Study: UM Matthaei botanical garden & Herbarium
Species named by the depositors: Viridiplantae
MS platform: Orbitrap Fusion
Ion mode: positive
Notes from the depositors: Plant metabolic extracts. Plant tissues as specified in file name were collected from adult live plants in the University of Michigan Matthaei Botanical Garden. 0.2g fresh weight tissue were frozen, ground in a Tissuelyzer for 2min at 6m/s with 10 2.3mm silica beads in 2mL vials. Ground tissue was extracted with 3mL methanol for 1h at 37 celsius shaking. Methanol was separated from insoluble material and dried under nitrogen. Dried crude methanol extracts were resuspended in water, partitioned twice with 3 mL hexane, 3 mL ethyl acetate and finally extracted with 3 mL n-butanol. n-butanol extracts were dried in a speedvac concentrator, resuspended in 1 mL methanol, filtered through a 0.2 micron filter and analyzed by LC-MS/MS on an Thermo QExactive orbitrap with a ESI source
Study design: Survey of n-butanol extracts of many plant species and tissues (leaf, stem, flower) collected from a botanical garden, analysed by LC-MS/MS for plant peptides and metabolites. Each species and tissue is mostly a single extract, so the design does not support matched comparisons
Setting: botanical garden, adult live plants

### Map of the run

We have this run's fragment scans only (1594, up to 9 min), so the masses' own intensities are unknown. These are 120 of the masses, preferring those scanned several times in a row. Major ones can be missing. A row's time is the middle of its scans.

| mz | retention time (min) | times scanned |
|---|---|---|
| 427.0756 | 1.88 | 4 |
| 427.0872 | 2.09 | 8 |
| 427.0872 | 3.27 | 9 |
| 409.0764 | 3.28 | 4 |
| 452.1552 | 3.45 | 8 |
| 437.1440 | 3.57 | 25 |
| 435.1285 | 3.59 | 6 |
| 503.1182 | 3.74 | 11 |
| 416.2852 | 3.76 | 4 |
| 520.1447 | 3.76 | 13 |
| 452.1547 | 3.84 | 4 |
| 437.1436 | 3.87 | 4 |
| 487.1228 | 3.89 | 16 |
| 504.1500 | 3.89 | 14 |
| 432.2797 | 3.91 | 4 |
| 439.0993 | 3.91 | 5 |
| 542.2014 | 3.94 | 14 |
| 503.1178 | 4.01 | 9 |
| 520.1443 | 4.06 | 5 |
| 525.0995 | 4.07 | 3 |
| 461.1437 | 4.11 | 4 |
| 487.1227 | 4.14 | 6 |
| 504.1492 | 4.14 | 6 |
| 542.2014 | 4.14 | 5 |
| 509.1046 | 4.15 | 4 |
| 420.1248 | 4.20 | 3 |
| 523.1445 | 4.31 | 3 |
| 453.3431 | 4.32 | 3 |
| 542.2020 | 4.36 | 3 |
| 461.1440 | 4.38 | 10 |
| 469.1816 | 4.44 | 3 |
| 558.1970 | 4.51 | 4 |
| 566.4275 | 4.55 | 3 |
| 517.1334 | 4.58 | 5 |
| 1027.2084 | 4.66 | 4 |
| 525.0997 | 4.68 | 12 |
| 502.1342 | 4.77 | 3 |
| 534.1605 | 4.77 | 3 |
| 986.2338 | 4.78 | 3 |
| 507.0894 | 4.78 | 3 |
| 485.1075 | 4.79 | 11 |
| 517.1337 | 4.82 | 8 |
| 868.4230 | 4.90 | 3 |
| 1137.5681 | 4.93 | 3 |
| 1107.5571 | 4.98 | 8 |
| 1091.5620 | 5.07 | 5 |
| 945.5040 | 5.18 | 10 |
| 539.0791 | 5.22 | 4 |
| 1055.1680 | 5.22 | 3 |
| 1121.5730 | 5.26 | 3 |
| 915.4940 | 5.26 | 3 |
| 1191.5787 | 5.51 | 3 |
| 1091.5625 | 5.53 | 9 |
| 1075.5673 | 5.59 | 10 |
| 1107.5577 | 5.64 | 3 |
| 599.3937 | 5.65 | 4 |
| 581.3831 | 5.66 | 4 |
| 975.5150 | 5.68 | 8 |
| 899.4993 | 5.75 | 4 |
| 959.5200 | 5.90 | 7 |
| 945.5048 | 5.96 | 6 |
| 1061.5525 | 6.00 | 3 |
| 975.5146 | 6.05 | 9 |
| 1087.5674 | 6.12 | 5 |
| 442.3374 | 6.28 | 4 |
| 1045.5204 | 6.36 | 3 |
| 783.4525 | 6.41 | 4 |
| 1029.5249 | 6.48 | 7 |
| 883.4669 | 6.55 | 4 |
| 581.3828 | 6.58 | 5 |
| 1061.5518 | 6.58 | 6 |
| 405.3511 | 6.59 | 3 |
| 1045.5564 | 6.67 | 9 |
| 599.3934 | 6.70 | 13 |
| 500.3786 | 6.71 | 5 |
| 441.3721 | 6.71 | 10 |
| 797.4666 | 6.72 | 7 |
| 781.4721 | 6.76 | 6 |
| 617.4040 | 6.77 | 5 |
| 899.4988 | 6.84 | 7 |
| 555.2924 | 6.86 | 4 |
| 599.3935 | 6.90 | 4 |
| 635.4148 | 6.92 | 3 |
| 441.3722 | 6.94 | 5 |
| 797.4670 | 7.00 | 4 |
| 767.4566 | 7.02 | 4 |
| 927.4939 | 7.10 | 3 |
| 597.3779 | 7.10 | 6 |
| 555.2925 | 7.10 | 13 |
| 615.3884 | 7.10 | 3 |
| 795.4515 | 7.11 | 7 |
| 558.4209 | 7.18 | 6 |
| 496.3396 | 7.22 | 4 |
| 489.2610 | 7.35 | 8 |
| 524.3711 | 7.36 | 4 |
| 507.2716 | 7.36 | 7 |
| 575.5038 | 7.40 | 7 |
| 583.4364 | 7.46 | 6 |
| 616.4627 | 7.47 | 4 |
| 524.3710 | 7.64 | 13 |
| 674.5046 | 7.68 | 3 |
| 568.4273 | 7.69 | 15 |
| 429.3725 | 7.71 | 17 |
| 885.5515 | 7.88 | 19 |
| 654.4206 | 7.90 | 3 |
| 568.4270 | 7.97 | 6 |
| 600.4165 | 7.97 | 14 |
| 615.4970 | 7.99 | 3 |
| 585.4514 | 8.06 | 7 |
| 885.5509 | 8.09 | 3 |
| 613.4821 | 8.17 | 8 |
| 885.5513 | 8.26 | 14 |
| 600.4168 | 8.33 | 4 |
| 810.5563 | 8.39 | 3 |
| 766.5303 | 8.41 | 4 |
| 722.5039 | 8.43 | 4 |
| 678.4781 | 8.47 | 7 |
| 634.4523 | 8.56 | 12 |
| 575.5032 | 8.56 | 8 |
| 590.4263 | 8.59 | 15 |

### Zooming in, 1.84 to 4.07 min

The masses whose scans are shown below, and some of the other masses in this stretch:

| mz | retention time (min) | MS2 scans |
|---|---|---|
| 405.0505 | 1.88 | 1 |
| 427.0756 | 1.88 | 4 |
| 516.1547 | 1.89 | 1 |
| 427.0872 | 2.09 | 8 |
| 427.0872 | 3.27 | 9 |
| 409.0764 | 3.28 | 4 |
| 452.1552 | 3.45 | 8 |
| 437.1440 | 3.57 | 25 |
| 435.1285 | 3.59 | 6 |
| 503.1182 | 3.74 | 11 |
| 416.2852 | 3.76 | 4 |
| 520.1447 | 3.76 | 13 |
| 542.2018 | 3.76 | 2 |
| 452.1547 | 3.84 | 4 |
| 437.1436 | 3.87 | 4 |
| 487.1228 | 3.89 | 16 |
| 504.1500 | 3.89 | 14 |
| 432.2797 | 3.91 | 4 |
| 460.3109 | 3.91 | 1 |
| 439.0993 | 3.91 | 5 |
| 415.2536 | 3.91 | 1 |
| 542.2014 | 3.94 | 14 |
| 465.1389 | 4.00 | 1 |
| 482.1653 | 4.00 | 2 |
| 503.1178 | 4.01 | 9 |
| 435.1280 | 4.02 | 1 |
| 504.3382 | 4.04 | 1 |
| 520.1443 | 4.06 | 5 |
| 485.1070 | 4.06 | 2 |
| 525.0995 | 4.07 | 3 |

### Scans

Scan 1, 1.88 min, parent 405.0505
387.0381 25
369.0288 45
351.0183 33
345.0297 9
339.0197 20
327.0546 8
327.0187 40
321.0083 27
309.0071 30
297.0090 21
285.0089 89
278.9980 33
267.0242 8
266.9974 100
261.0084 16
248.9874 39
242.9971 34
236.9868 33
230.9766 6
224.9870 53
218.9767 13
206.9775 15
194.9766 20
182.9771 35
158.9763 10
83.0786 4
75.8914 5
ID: Probably not a sample metabolite as such: iron adduct ion, FeC17H19NO7+. Estimated probability 0.71.

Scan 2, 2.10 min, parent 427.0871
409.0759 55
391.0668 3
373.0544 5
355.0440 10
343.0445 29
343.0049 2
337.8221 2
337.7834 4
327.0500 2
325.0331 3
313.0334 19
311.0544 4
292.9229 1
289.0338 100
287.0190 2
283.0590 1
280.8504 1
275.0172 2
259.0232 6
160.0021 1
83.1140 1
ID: Best ion formula, uncertain: C18H19O12+. Estimated probability 0.66.
Fragment ions:
  259.0232 C13H7O6+
  289.0338 C14H9O7+
  313.0334 C16H9O7+
  343.0445 C17H11O8+
  355.0440 C18H11O8+
  373.0544 C18H13O9+ (loss of 3 H2O)
  409.0759 C18H17O11+ (loss of H2O)

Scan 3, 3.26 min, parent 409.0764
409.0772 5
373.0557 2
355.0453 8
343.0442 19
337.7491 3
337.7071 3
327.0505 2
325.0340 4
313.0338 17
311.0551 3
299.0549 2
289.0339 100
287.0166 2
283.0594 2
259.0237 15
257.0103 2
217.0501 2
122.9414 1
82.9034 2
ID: Composition C18H17O11+; not identified further. Estimated probability 1.00. Class: Benzopyrans.
Fragment ions:
  259.0237 C13H7O6+
  289.0339 C14H9O7+
  313.0338 C16H9O7+
  343.0442 C17H11O8+
  355.0453 C18H11O8+ (loss of 3 H2O)
  409.0772 C18H17O11+ (precursor)

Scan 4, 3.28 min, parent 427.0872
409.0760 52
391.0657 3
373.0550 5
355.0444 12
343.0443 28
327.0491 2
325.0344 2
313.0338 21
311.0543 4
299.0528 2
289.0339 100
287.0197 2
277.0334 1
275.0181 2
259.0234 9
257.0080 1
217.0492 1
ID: Best ion formula, uncertain: C18H19O12+. Estimated probability 0.66.
Fragment ions:
  259.0234 C13H7O6+
  289.0339 C14H9O7+
  313.0338 C16H9O7+
  343.0443 C17H11O8+
  355.0444 C18H11O8+
  373.0550 C18H13O9+ (loss of 3 H2O)
  409.0760 C18H17O11+ (loss of H2O)

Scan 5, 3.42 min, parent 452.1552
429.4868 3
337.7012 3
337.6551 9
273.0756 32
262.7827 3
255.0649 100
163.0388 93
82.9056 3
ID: C21H26NO10+; most likely C21H22O10 as [M+NH4]+. No structure assigned. Estimated probability 0.98.
Fragment ions:
  163.0388 C9H7O3+
  255.0649 C15H11O4+
  273.0756 C15H13O5+

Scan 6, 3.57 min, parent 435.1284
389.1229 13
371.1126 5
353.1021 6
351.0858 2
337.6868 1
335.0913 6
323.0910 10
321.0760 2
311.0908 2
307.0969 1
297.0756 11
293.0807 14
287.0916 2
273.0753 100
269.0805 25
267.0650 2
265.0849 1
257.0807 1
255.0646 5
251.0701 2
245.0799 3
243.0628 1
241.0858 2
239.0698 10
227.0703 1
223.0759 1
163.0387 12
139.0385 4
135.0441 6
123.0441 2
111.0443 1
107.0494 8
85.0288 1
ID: Composition C21H23O10+; not identified further. Estimated probability 1.00.
Fragment ions:
  107.0494 C7H7O+
  135.0441 C8H7O2+
  163.0387 C9H7O3+
  239.0698 C15H11O3+
  255.0646 C15H11O4+
  269.0805 C16H13O4+
  273.0753 C15H13O5+
  293.0807 C18H13O4+
  297.0756 C17H13O5+
  323.0910 C19H15O5+
  335.0913 C20H15O5+
  353.1021 C20H17O6+
  371.1126 C20H19O7+ (loss of CH2O2 + H2O)
  389.1229 C20H21O8+ (loss of CH2O2)

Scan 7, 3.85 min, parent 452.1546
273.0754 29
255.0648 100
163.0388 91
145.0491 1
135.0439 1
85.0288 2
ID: C21H26NO10+; most likely C21H22O10 as [M+NH4]+. No structure assigned. Estimated probability 0.98.
Fragment ions:
  163.0388 C9H7O3+
  255.0648 C15H11O4+
  273.0754 C15H13O5+

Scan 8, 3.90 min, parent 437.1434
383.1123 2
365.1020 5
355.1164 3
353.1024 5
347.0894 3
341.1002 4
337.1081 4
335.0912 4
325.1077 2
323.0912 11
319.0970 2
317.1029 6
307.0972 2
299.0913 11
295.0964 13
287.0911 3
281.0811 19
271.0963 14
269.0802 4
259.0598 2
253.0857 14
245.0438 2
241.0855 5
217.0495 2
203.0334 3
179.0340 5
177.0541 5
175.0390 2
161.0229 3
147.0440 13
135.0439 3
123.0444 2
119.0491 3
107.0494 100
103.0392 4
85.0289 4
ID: C21H25O10+; most likely C21H24O10 as [M+H]+. No structure assigned. Estimated probability 0.99. Class: Linear 1,3-diarylpropanoids.
Fragment ions:
  85.0289 C4H5O2+
  103.0392 C4H7O3+
  107.0494 C7H7O+
  147.0440 C9H7O2+
  177.0541 C10H9O3+
  179.0340 C9H7O4+
  241.0855 C15H13O3+
  253.0857 C16H13O3+
  269.0802 C16H13O4+
  271.0963 C16H15O4+
  295.0964 C18H15O4+
  299.0913 C17H15O5+
  317.1029 C17H17O6+
  323.0912 C19H15O5+
  335.0912 C20H15O5+
  353.1024 C20H17O6+
  365.1020 C21H17O6+

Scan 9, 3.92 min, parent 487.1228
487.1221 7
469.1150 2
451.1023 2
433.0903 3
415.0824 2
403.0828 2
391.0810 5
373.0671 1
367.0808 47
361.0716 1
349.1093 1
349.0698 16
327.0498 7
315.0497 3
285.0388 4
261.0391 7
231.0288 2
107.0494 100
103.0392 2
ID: Composition C24H23O11+; not identified further. Estimated probability 0.94.
Fragment ions:
  107.0494 C7H7O+
  261.0391 C13H9O6+
  327.0498 C17H11O7+
  349.0698 C20H13O6+
  367.0808 C20H15O7+
  391.0810 C22H15O7+
  487.1221 C24H23O11+ (precursor)

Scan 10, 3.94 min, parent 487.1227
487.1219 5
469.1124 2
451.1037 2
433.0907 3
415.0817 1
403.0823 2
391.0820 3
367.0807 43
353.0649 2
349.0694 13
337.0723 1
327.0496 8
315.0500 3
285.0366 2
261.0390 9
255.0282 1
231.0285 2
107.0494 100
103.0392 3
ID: Composition C24H23O11+; not identified further. Estimated probability 0.94.
Fragment ions:
  107.0494 C7H7O+
  261.0390 C13H9O6+
  327.0496 C17H11O7+
  349.0694 C20H13O6+
  367.0807 C20H15O7+
  487.1219 C24H23O11+ (precursor)

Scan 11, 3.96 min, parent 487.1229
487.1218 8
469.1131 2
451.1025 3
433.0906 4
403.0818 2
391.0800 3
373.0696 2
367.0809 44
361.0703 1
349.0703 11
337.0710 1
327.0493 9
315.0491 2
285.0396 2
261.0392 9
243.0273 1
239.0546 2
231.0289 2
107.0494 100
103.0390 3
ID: Composition C24H23O11+; not identified further. Estimated probability 0.94.
Fragment ions:
  107.0494 C7H7O+
  261.0392 C13H9O6+
  327.0493 C17H11O7+
  349.0703 C20H13O6+
  367.0809 C20H15O7+
  433.0906 C24H17O8+ (loss of 3 H2O)
  487.1218 C24H23O11+ (precursor)

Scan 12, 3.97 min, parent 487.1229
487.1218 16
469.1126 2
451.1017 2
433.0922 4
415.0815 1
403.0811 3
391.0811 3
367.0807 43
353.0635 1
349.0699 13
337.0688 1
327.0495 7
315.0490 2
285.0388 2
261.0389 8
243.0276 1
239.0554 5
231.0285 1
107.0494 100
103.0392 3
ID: Composition C24H23O11+; not identified further. Estimated probability 0.94.
Fragment ions:
  107.0494 C7H7O+
  239.0554 C11H11O6+
  261.0389 C13H9O6+
  327.0495 C17H11O7+
  349.0699 C20H13O6+
  367.0807 C20H15O7+
  487.1218 C24H23O11+ (precursor)

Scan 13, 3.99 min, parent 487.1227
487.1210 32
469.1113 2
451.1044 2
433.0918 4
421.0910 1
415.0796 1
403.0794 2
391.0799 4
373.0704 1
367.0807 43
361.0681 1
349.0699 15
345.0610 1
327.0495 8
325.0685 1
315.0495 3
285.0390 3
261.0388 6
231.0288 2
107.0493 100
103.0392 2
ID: Composition C24H23O11+; not identified further. Estimated probability 0.94.
Fragment ions:
  107.0493 C7H7O+
  261.0388 C13H9O6+
  327.0495 C17H11O7+
  349.0699 C20H13O6+
  367.0807 C20H15O7+
  487.1210 C24H23O11+ (precursor)

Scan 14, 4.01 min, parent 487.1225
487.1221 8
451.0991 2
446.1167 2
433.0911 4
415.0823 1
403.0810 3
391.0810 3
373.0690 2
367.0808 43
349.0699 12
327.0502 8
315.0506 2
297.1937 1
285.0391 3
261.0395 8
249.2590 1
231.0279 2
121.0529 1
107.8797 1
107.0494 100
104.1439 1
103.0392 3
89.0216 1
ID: Composition C24H23O11+; not identified further. Estimated probability 0.94.
Fragment ions:
  107.0494 C7H7O+
  261.0395 C13H9O6+
  327.0502 C17H11O7+
  349.0699 C20H13O6+
  367.0808 C20H15O7+
  487.1221 C24H23O11+ (precursor)

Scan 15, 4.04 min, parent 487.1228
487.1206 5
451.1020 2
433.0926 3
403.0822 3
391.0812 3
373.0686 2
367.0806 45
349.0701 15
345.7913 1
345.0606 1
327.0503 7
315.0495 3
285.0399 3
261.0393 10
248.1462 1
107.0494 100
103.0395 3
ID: Composition C24H23O11+; not identified further. Estimated probability 0.94.
Fragment ions:
  107.0494 C7H7O+
  261.0393 C13H9O6+
  327.0503 C17H11O7+
  349.0701 C20H13O6+
  367.0806 C20H15O7+
  487.1206 C24H23O11+ (precursor)

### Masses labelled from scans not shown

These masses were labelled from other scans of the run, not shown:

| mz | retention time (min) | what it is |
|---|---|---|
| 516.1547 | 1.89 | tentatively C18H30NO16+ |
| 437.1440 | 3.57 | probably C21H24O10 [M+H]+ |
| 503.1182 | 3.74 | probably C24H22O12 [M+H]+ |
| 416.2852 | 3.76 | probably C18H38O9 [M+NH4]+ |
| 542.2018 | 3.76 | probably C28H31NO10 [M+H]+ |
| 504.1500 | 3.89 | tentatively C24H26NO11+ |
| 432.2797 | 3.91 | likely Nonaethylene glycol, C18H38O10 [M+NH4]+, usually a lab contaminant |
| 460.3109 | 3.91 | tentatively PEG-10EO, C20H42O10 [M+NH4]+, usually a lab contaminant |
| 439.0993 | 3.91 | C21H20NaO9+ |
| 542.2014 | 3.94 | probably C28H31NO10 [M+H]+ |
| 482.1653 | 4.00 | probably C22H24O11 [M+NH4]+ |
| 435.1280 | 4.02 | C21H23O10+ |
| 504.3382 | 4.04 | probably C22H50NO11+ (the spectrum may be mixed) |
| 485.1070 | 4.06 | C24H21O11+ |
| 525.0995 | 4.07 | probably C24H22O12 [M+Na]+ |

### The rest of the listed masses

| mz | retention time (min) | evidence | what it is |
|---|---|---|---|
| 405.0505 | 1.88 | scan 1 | probably an iron adduct ion |
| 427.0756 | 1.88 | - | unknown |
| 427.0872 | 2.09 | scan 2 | tentatively C18H19O12+ |
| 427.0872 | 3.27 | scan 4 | tentatively C18H19O12+ |
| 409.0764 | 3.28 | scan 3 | C18H17O11+ |
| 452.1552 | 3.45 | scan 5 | probably C21H22O10 [M+NH4]+ |
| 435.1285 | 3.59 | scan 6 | C21H23O10+ |
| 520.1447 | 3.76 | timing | probably [M+NH4]+ of the molecule that gives 503.1182 (C24H22O12) |
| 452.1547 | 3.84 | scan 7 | probably C21H22O10 [M+NH4]+ |
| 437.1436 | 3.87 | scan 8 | probably C21H24O10 [M+H]+ |
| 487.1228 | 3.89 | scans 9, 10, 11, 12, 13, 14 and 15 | C24H23O11+ |
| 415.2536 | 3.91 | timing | probably [M+H]+ of the molecule that gives 432.2797 (likely Nonaethylene glycol), usually a lab contaminant |
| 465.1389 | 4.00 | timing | probably [M+H]+ of the molecule that gives 482.1653 (C22H24O11) |
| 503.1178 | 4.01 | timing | probably [M+H]+ of the molecule that gives 525.0995 (C24H22O12) |
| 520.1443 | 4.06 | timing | probably [M+NH4]+ of the molecule that gives 525.0995 (C24H22O12) |

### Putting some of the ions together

- At 3.74 min, 2 masses probably come from one molecule, C24H22O12: 503.1182 [M+H]+ and 520.1447 [M+NH4]+.
- At 3.91 min, 2 masses probably come from one molecule, likely Nonaethylene glycol (C18H38O10), usually a lab contaminant: 432.2797 [M+NH4]+ and 415.2536 [M+H]+.
- At 4.00 min, 2 masses probably come from one molecule, C22H24O11: 482.1653 [M+NH4]+ and 465.1389 [M+H]+.
- At 4.07 min, 3 masses probably come from one molecule, C24H22O12: 525.0995 [M+Na]+, 503.1178 [M+H]+ and 520.1443 [M+NH4]+.